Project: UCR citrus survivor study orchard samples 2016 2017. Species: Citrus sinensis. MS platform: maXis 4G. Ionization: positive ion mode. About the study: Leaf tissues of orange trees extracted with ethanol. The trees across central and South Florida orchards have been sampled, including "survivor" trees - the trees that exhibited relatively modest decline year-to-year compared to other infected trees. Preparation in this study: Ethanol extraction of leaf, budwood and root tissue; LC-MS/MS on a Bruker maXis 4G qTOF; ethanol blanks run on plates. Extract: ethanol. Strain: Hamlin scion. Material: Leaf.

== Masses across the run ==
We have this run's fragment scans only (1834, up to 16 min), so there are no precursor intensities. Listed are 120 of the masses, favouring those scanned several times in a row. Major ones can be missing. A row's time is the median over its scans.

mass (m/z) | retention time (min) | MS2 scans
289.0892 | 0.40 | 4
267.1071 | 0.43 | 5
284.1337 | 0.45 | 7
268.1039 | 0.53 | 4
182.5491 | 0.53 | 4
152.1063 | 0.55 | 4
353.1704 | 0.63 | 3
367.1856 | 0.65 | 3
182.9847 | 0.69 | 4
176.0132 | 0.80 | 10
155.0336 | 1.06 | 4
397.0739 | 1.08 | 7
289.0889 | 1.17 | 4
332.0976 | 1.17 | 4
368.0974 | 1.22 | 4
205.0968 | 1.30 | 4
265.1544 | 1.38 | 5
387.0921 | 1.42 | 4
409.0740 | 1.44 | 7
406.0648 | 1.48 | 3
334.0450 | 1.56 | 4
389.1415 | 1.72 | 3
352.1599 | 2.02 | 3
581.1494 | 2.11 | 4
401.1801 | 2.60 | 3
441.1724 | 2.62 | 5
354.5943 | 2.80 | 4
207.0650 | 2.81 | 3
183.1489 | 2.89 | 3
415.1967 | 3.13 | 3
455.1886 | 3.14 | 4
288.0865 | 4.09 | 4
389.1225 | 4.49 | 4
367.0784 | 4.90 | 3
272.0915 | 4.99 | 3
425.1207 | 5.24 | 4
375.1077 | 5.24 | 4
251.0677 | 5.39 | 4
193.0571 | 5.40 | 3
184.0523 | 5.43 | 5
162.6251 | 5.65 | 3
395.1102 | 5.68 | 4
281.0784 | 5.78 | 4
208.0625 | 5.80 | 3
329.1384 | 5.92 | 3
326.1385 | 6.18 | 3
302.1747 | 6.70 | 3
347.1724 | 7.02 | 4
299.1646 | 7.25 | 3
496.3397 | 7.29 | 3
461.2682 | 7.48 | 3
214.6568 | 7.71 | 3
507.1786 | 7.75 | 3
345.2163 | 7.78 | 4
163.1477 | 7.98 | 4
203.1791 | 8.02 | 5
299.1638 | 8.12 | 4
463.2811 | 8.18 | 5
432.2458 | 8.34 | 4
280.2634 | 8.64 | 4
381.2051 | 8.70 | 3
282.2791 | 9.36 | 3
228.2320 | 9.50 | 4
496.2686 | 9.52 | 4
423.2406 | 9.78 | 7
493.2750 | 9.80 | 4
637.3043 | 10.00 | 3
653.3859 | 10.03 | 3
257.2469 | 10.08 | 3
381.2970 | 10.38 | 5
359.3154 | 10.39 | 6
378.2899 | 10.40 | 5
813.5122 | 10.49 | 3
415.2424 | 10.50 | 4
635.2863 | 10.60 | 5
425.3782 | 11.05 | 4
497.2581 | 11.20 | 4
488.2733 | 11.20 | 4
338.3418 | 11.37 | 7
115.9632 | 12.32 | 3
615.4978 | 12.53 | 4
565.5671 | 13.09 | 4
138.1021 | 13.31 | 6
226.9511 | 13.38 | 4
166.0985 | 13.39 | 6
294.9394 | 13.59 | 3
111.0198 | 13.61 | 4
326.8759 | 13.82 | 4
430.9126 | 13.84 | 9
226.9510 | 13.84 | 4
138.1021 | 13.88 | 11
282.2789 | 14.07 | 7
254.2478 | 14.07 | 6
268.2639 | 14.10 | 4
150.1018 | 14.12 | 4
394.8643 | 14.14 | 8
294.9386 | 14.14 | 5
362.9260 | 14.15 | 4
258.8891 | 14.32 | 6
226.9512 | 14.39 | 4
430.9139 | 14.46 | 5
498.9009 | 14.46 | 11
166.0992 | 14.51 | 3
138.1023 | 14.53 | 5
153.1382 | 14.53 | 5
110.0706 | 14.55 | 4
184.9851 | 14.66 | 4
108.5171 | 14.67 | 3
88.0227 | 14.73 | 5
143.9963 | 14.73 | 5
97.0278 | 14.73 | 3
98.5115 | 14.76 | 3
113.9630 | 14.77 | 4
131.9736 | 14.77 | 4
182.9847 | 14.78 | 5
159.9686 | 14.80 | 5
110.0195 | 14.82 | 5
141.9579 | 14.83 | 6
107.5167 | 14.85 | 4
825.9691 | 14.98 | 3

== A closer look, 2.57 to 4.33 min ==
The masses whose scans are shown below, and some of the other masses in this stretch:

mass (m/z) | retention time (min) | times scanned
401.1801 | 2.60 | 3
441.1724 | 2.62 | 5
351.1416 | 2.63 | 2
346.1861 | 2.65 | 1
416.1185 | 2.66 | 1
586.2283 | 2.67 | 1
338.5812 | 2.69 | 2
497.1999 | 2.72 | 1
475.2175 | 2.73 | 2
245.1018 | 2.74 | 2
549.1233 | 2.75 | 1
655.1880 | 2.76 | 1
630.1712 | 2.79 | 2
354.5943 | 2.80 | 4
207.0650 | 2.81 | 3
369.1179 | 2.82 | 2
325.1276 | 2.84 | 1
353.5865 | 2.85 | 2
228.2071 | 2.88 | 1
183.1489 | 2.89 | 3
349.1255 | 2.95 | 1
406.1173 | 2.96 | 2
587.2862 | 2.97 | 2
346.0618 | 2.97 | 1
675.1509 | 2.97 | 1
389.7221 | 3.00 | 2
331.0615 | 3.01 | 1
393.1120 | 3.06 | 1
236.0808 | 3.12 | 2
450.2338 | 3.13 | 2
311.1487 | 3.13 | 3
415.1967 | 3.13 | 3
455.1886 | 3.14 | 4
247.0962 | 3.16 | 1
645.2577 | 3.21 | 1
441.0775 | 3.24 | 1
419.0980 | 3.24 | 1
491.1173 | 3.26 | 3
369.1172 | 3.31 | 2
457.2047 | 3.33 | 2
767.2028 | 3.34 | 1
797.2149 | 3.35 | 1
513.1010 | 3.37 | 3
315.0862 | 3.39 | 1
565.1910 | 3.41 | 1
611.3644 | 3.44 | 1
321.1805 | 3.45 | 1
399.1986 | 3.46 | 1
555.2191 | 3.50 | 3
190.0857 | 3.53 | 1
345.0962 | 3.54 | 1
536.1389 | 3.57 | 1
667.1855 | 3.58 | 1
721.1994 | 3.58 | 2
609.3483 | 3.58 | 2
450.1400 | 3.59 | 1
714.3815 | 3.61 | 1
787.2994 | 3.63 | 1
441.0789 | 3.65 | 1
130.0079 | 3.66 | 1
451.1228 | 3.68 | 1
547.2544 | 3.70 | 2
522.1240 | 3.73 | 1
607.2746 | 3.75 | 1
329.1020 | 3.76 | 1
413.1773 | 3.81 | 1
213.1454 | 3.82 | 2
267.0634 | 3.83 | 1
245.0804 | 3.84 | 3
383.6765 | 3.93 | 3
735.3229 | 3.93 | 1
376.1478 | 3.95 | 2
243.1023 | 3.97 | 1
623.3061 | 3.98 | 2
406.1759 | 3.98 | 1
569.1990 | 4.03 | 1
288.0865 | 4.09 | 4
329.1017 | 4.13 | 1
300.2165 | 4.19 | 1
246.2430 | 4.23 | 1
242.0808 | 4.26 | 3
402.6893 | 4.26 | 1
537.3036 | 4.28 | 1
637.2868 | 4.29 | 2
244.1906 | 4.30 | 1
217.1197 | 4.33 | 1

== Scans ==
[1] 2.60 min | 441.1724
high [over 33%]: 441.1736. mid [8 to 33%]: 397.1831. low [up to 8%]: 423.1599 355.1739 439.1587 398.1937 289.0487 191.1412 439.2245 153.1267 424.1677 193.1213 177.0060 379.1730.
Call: Ion formula C19H30NaO10+; adduct and structure open. Confidence 0.95.
Fragment ions: 441.1736 C19H30NaO10+ precursor; 424.1677 C19H29NaO9+•; 423.1599 C19H28NaO9+ (loss of H2O); 397.1831 C18H30NaO8+ (loss of CO2); 379.1730 C18H28NaO7+ (loss of CH2O3); 355.1739 C18H27O7+ (loss of CH3NaO3); 193.1213 C12H17O2+; 153.1267 C10H17O+

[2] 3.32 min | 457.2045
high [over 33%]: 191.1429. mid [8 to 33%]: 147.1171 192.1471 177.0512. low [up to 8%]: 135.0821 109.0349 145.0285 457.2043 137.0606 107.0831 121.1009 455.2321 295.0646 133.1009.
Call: Likely formula C22H32O10 ([M+H]+, ion C22H33O10+). This scan alone may not settle the call. Confidence 0.76.
Candidates for C22H32O10 [M+H]+, with the chance of each: CC1=CC(=O)CC(C)(C)C1C=CC(C)OC1OC(COC(=O)CC(=O)O)C(O)C(O)C1O (in silico) (12%); none of these (88%)
Fragment ions: 457.2043 C22H33O10+ precursor; 295.0646 C10H15O10+ (loss of C12H18); 191.1429 C13H19O+; 147.1171 C11H15+; 145.0285 C9H5O2+; 133.1009 C10H13+; 121.1009 C9H13+

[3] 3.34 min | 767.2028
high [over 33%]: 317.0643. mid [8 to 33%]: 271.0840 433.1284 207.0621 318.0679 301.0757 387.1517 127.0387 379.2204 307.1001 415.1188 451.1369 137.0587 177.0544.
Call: Ion formula probably C34H39O20+. Confidence 0.82.
Fragment ions: 451.1369 C25H23O8+; 433.1284 C25H21O7+; 317.0643 C16H13O7+; 307.1001 C12H19O9+; 301.0757 C9H17O11+; 177.0544 C10H9O3+; 137.0587 C8H9O2+; 127.0387 C6H7O3+

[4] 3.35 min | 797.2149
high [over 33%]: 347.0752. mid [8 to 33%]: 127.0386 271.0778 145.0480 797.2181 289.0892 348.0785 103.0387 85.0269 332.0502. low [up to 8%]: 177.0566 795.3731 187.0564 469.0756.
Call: Likely formula C35H40O21 ([M+H]+, ion C35H41O21+). Confidence 0.84.
Fragment ions: 797.2181 C35H41O21+ precursor; 469.0756 C23H17O11+; 347.0752 C17H15O8+; 127.0386 C6H7O3+; 103.0387 C4H7O3+

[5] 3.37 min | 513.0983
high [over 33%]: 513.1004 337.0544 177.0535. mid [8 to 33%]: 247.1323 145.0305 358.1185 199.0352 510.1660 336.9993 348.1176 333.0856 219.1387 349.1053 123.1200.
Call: Ion formula probably C23H22NaO12+. This scan alone may not settle the call.

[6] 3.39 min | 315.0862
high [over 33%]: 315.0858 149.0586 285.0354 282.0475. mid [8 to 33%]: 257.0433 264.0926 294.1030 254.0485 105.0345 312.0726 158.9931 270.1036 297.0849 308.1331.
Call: Ion formula C17H15O6+; adduct and structure open.

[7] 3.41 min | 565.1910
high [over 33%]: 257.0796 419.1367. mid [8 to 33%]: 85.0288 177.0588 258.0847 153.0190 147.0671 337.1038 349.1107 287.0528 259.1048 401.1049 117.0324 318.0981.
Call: Ion formula C27H33O13+; adduct and structure open. This scan alone may not settle the call.

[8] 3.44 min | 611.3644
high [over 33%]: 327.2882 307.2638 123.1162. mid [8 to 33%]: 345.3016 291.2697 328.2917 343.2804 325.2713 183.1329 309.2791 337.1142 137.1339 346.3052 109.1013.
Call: Fragments with one fitting formula: 123.1162 C9H15+, 109.1013 C8H13+. Formula: undetermined. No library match.

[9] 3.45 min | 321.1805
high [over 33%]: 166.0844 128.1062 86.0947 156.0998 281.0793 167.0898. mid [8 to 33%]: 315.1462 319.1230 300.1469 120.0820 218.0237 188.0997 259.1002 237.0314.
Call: Ion formula probably C17H25N2O4+. Some main peaks are unassigned, so the spectrum may be mixed.

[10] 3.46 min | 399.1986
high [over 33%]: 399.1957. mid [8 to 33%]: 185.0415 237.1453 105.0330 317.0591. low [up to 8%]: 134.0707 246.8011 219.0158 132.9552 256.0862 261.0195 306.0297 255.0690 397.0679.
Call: Ion formula probably C18H32NaO8+.

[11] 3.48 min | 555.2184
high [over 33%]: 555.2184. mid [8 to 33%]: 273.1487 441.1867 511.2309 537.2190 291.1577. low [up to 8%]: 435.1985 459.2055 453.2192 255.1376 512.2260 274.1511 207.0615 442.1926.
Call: Ion formula probably C28H36NaO10+. Confidence 0.73.
Fragment ions: 555.2184 C28H36NaO10+ precursor; 511.2309 C27H36NaO8+ (loss of CO2); 441.1867 C23H30NaO7+ (loss of C5H6O3); 291.1577 C17H23O4+; 273.1487 C17H21O3+; 255.1376 C17H19O2+; 207.0615 C9H12NaO4+

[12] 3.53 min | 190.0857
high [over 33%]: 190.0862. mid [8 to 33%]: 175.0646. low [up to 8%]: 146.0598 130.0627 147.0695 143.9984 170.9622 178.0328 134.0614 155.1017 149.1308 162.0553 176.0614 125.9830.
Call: Likely formula C11H11NO2 ([M+H]+, ion C11H12NO2+).

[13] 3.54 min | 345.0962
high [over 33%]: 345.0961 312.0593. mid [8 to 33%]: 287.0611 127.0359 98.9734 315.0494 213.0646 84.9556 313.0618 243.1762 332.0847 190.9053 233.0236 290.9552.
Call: Ion formula probably C18H17O7+. Some main peaks are unassigned, so the spectrum may be mixed.

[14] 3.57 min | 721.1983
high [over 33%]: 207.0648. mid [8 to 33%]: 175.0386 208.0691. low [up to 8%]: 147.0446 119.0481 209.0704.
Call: Ion formula probably C33H37O18+. Confidence 0.67.
Fragment ions: 207.0648 C11H11O4+; 175.0386 C10H7O3+

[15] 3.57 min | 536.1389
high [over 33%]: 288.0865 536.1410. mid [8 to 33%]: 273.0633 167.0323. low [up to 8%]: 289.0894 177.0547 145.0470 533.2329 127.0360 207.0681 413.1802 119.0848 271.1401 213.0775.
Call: Ion formula probably C24H26NO13+. Confidence 0.62.
Fragment ions: 536.1410 C24H26NO13+ precursor; 288.0865 C15H14NO5+; 273.0633 C14H11NO5+•; 177.0547 C10H9O3+

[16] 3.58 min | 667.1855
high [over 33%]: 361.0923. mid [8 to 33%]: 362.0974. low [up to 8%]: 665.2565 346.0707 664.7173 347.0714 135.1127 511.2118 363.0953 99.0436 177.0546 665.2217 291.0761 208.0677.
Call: Likely formula C30H34O17 ([M+H]+, ion C30H35O17+). Confidence 0.82. Likely class: Flavonoids.
Candidates for C30H34O17 [M+H]+, with the chance of each: Sudachiin C, COc1cc(-c2cc(=O)c3c(O)c(OC)c(OC4OC(COC(=O)CC(C)(O)COC=O)C(O)C(O)C4O)c(OC)c3o2)ccc1O (14%); Sudachiin B, COc1cc(-c2cc(=O)c3c(O)c(OC)c(O)c(OC)c3o2)ccc1OC1OC(COC(=O)CC(C)(O)COC=O)C(O)C(O)C1O (6%); COc1cc(-c2cc(=O)c3c(O)c(OC)c(OC(=O)CC(C)(O)CC(=O)O)c(OC)c3o2)ccc1OC1OC(CO)C(O)C(O)C1O (4%); COc1cc(-c2cc(=O)c3c(O)c(OC)c(OC4OC(COC(=O)CC(C)(O)CC(=O)O)C(O)C(O)C4O)c(OC)c3o2)ccc1O (3%); none of these (73%)
Fragment ions: 361.0923 C18H17O8+; 177.0546 C10H9O3+; 99.0436 C5H7O2+

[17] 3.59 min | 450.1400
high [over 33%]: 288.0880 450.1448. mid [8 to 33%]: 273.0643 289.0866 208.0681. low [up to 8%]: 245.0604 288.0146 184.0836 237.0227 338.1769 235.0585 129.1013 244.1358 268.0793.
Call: Ion formula probably C21H24NO10+. This scan alone may not settle the call.

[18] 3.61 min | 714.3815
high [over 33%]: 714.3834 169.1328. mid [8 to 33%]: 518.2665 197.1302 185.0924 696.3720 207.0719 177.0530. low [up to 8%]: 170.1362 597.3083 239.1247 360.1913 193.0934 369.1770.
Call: Likely formula C35H51N7O9 ([M+H]+, ion C35H52N7O9+). Confidence 0.88. Likely class: Carboxylic acids and derivatives. This scan alone may not settle the call.
Candidates for C35H51N7O9 [M+H]+, with the chance of each: CC(C)C1NC(=O)C2CCCN2C(=O)C(C(C)C)NC(=O)C2CCCN2C(=O)C(C(C)O)NC(=O)CNC(=O)C(Cc2ccc(O)cc2)NC1=O (in silico) (17%); none of these (83%)
Fragment ions: 714.3834 C35H52N7O9+ precursor; 696.3720 C35H50N7O8+ (loss of H2O); 597.3083 C26H43N7O9+•; 239.1247 C9H15N6O2+; 207.0719 C5H11N4O5+; 193.0934 C5H13N4O4+; 185.0924 C8H13N2O3+; 177.0530 C8H7N3O2+•; 169.1328 C9H17N2O+

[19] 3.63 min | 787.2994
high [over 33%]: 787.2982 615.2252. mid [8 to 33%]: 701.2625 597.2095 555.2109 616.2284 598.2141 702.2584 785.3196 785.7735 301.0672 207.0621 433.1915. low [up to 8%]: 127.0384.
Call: Ion formula probably C34H52NaO19+. This ion alone may not settle the call. Confidence 0.77.
Fragment ions: 787.2982 C34H52NaO19+ precursor; 555.2109 C19H39O18+; 433.1915 C16H33O13+; 301.0672 C14H14NaO6+; 207.0621 C9H12NaO4+; 127.0384 C6H7O3+

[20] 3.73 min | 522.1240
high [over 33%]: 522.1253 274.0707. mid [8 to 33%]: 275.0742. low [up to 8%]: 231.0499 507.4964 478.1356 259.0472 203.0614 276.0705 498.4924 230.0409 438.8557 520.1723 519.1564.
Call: Candidate ion formulas, none certain: C15H30N3O13P2+, score 0.59. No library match.

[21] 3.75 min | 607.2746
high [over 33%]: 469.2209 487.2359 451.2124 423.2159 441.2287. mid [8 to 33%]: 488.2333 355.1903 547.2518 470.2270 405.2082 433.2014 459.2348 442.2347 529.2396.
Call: Likely formula C31H42O12 ([M+H]+, ion C31H43O12+).

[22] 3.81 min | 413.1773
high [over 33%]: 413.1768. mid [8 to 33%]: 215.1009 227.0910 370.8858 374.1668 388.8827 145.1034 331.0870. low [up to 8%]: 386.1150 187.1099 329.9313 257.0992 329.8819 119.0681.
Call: Ion formula C18H30NaO9+; adduct and structure open. This ion alone may not settle the call.

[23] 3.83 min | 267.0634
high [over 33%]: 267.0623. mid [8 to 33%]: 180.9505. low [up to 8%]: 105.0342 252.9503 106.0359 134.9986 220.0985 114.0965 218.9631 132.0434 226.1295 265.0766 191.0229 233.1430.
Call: Ion formula probably C14H12NaO4+. This ion alone may not settle the call.

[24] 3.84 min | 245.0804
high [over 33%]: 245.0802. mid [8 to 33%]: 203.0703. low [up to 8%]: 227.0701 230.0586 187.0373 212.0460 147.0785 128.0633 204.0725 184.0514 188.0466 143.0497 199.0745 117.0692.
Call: Ion formula C14H13O4+; adduct and structure open. This scan alone may not settle the call. Confidence 0.97.
Candidates for C14H12O4 [M+H]+, with the chance of each: Suberenone, COc1cc2oc(=O)ccc2cc1C=CC(C)=O (16%); 7-methoxy-8-[(E)-3-oxobut-1-enyl]chromen-2-one, COc1ccc2ccc(=O)oc2c1C=CC(C)=O (8%); none of these (76%)
Fragment ions: 245.0802 C14H13O4+ precursor; 227.0701 C14H11O3+ (loss of H2O); 212.0460 C13H8O3+•; 203.0703 C12H11O3+ (loss of C2H2O); 199.0745 C13H11O2+ (loss of CH2O2); 184.0514 C12H8O2+•; 143.0497 C10H7O+ (loss of C4H6O3); 117.0692 C9H9+ (loss of C5H4O4)

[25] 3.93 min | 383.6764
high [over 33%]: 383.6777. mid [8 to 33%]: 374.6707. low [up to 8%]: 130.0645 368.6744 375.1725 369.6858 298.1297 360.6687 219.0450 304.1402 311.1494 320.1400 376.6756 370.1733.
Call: Fragments with one fitting formula: 130.0645 C9H8N+. Commonly read as 130.0645 (indole methylene), though other structures fit. Formula: undetermined. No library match.

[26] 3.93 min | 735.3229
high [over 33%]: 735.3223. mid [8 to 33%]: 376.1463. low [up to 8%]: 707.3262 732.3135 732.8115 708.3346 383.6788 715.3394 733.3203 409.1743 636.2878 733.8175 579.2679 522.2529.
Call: Tentatively Citrusin II, CC1NC(=O)C2CCCN2C(=O)CNC(=O)CNC(=O)C(Cc2c[nH]c3ccccc23)NC(=O)C(Cc2ccccc2)NC(=O)C2CCCN2C1=O or a related isomer (C37H44N8O7, [M+Na]+). Confidence 0.51. Likely class: Carboxylic acids and derivatives.
Fragment ions: 707.3262 C36H44N8NaO6+ (loss of CO)

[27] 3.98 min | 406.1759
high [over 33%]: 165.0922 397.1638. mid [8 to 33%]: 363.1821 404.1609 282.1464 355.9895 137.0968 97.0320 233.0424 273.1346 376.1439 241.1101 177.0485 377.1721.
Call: Formula: undetermined. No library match.

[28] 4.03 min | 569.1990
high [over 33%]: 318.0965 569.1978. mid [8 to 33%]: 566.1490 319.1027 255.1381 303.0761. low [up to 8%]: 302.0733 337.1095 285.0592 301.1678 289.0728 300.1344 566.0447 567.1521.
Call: Ion formula probably C28H34NaO11+. This ion alone may not settle the call.

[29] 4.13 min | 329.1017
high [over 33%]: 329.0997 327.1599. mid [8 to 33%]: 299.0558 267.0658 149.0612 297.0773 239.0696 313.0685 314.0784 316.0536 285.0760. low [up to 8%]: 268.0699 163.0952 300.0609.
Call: Likely formula C18H16O6 ([M+H]+, ion C18H17O6+).

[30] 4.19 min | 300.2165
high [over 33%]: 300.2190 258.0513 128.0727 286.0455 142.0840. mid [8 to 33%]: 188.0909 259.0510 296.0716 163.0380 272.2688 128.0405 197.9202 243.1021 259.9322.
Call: Formula: undetermined. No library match.

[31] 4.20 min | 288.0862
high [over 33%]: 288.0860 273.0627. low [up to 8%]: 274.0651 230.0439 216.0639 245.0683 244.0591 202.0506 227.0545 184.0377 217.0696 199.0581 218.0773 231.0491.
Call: Likely formula C15H13NO5 ([M+H]+, ion C15H14NO5+). Confidence 1.00.
Fragment ions: 288.0860 C15H14NO5+ precursor; 273.0627 C14H11NO5+•; 230.0439 C12H8NO4+ (loss of C3H6O); 216.0639 C12H10NO3+ (loss of C3H4O2)

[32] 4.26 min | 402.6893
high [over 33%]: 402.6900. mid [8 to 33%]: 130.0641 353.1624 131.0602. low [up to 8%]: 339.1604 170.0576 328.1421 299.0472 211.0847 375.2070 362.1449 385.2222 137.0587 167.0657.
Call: Fragments with one fitting formula: 131.0602 C8H7N2+, 130.0641 C9H8N+. Commonly read as 130.0641 (indole methylene), though other structures fit. Formula: undetermined. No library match.

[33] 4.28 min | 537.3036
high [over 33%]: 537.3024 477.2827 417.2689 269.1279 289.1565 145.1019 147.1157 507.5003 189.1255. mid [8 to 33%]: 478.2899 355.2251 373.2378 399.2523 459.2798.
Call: Ion formula C29H45O9+; adduct and structure open. This scan alone may not settle the call.

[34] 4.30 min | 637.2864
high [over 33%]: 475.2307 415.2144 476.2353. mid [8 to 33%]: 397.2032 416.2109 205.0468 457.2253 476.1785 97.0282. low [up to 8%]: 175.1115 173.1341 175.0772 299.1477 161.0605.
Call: Likely formula C32H44O13 ([M+H]+, ion C32H45O13+). This scan alone may not settle the call. Confidence 0.86.
Fragment ions: 475.2307 C26H35O8+ (loss of C6H10O5); 457.2253 C19H37O12+ (loss of C13H8O); 415.2144 C17H35O11+; 299.1477 C15H23O6+; 175.1115 C12H15O+; 97.0282 C5H5O2+

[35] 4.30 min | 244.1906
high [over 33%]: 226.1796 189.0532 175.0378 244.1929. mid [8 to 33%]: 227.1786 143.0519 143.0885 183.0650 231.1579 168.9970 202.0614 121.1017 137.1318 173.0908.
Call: Ion formula C13H26NO3+; adduct and structure open.

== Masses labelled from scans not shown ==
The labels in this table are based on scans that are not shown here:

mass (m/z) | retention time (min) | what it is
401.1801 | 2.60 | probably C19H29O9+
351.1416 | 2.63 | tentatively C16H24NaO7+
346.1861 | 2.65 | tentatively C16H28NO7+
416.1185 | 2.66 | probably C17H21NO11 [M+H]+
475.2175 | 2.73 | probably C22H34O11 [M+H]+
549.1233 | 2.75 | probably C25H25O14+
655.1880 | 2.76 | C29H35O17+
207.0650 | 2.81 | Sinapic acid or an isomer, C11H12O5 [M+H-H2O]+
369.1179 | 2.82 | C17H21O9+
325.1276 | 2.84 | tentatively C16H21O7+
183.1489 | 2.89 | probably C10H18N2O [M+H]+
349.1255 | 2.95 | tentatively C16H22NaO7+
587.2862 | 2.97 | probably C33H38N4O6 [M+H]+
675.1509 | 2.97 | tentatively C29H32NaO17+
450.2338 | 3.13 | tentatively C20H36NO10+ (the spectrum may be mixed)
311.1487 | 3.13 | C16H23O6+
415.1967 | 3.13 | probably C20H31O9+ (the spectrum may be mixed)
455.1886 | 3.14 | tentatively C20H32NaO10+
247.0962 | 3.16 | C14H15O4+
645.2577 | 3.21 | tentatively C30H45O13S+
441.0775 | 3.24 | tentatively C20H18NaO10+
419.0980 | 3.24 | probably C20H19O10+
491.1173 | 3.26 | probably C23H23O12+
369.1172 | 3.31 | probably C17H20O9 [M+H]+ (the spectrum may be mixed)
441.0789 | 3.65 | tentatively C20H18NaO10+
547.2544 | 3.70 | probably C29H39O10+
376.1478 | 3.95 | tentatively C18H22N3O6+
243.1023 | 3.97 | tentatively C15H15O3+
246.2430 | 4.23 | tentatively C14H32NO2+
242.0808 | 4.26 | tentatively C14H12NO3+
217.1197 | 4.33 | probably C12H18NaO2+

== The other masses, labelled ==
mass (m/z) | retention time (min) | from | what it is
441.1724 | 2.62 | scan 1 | C19H30NaO10+
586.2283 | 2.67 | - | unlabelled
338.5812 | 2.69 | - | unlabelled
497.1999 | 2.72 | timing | probably [M+Na]+ of the molecule that gives 475.2175 (C22H34O11)
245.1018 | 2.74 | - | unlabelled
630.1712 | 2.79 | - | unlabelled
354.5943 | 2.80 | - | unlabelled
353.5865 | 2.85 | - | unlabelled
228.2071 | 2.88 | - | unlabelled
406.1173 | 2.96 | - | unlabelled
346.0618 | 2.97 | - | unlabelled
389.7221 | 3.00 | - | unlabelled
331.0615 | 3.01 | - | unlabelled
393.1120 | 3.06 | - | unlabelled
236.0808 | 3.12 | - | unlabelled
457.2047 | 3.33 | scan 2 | probably C22H32O10 [M+H]+
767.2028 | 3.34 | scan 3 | tentatively C34H39O20+
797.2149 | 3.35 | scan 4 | probably C35H40O21 [M+H]+
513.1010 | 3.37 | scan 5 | tentatively C23H22NaO12+
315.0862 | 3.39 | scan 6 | probably C17H15O6+
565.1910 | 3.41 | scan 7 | probably C27H33O13+
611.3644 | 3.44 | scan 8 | unlabelled
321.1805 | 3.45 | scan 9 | tentatively C17H25N2O4+ (the spectrum may be mixed)
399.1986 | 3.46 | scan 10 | tentatively C18H32NaO8+
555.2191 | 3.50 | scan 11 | tentatively C28H36NaO10+
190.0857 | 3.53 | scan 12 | probably C11H11NO2 [M+H]+
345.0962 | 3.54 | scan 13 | tentatively C18H17O7+ (the spectrum may be mixed)
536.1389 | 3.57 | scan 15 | tentatively C24H26NO13+
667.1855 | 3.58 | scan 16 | probably C30H34O17 [M+H]+
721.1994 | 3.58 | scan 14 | tentatively C33H37O18+
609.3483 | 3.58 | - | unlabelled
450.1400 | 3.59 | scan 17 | tentatively C21H24NO10+
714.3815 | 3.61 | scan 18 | probably C35H51N7O9 [M+H]+
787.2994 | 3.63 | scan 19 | tentatively C34H52NaO19+
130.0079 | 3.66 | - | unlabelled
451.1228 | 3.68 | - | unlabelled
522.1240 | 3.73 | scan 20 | unlabelled
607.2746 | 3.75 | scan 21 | probably C31H42O12 [M+H]+
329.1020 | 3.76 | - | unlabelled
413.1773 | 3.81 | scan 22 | probably C18H30NaO9+
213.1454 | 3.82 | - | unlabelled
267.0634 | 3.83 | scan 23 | tentatively C14H12NaO4+
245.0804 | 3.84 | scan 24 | probably C14H13O4+
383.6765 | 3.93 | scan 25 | unlabelled
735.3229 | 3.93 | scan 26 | tentatively Citrusin II or an isomer, C37H44N8O7 [M+Na]+
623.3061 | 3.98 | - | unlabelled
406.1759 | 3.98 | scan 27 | unlabelled
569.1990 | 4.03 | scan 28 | tentatively C28H34NaO11+
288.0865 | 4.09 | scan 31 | probably C15H13NO5 [M+H]+
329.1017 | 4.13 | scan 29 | probably C18H16O6 [M+H]+
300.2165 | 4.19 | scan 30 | unlabelled
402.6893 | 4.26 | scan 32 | unlabelled
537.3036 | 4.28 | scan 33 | probably C29H45O9+
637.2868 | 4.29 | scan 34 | probably C32H44O13 [M+H]+
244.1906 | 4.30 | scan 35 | probably C13H26NO3+

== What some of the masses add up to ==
- At 2.73 min, 2 masses probably come from one molecule, C22H34O11: 475.2175 [M+H]+ and 497.1999 [M+Na]+.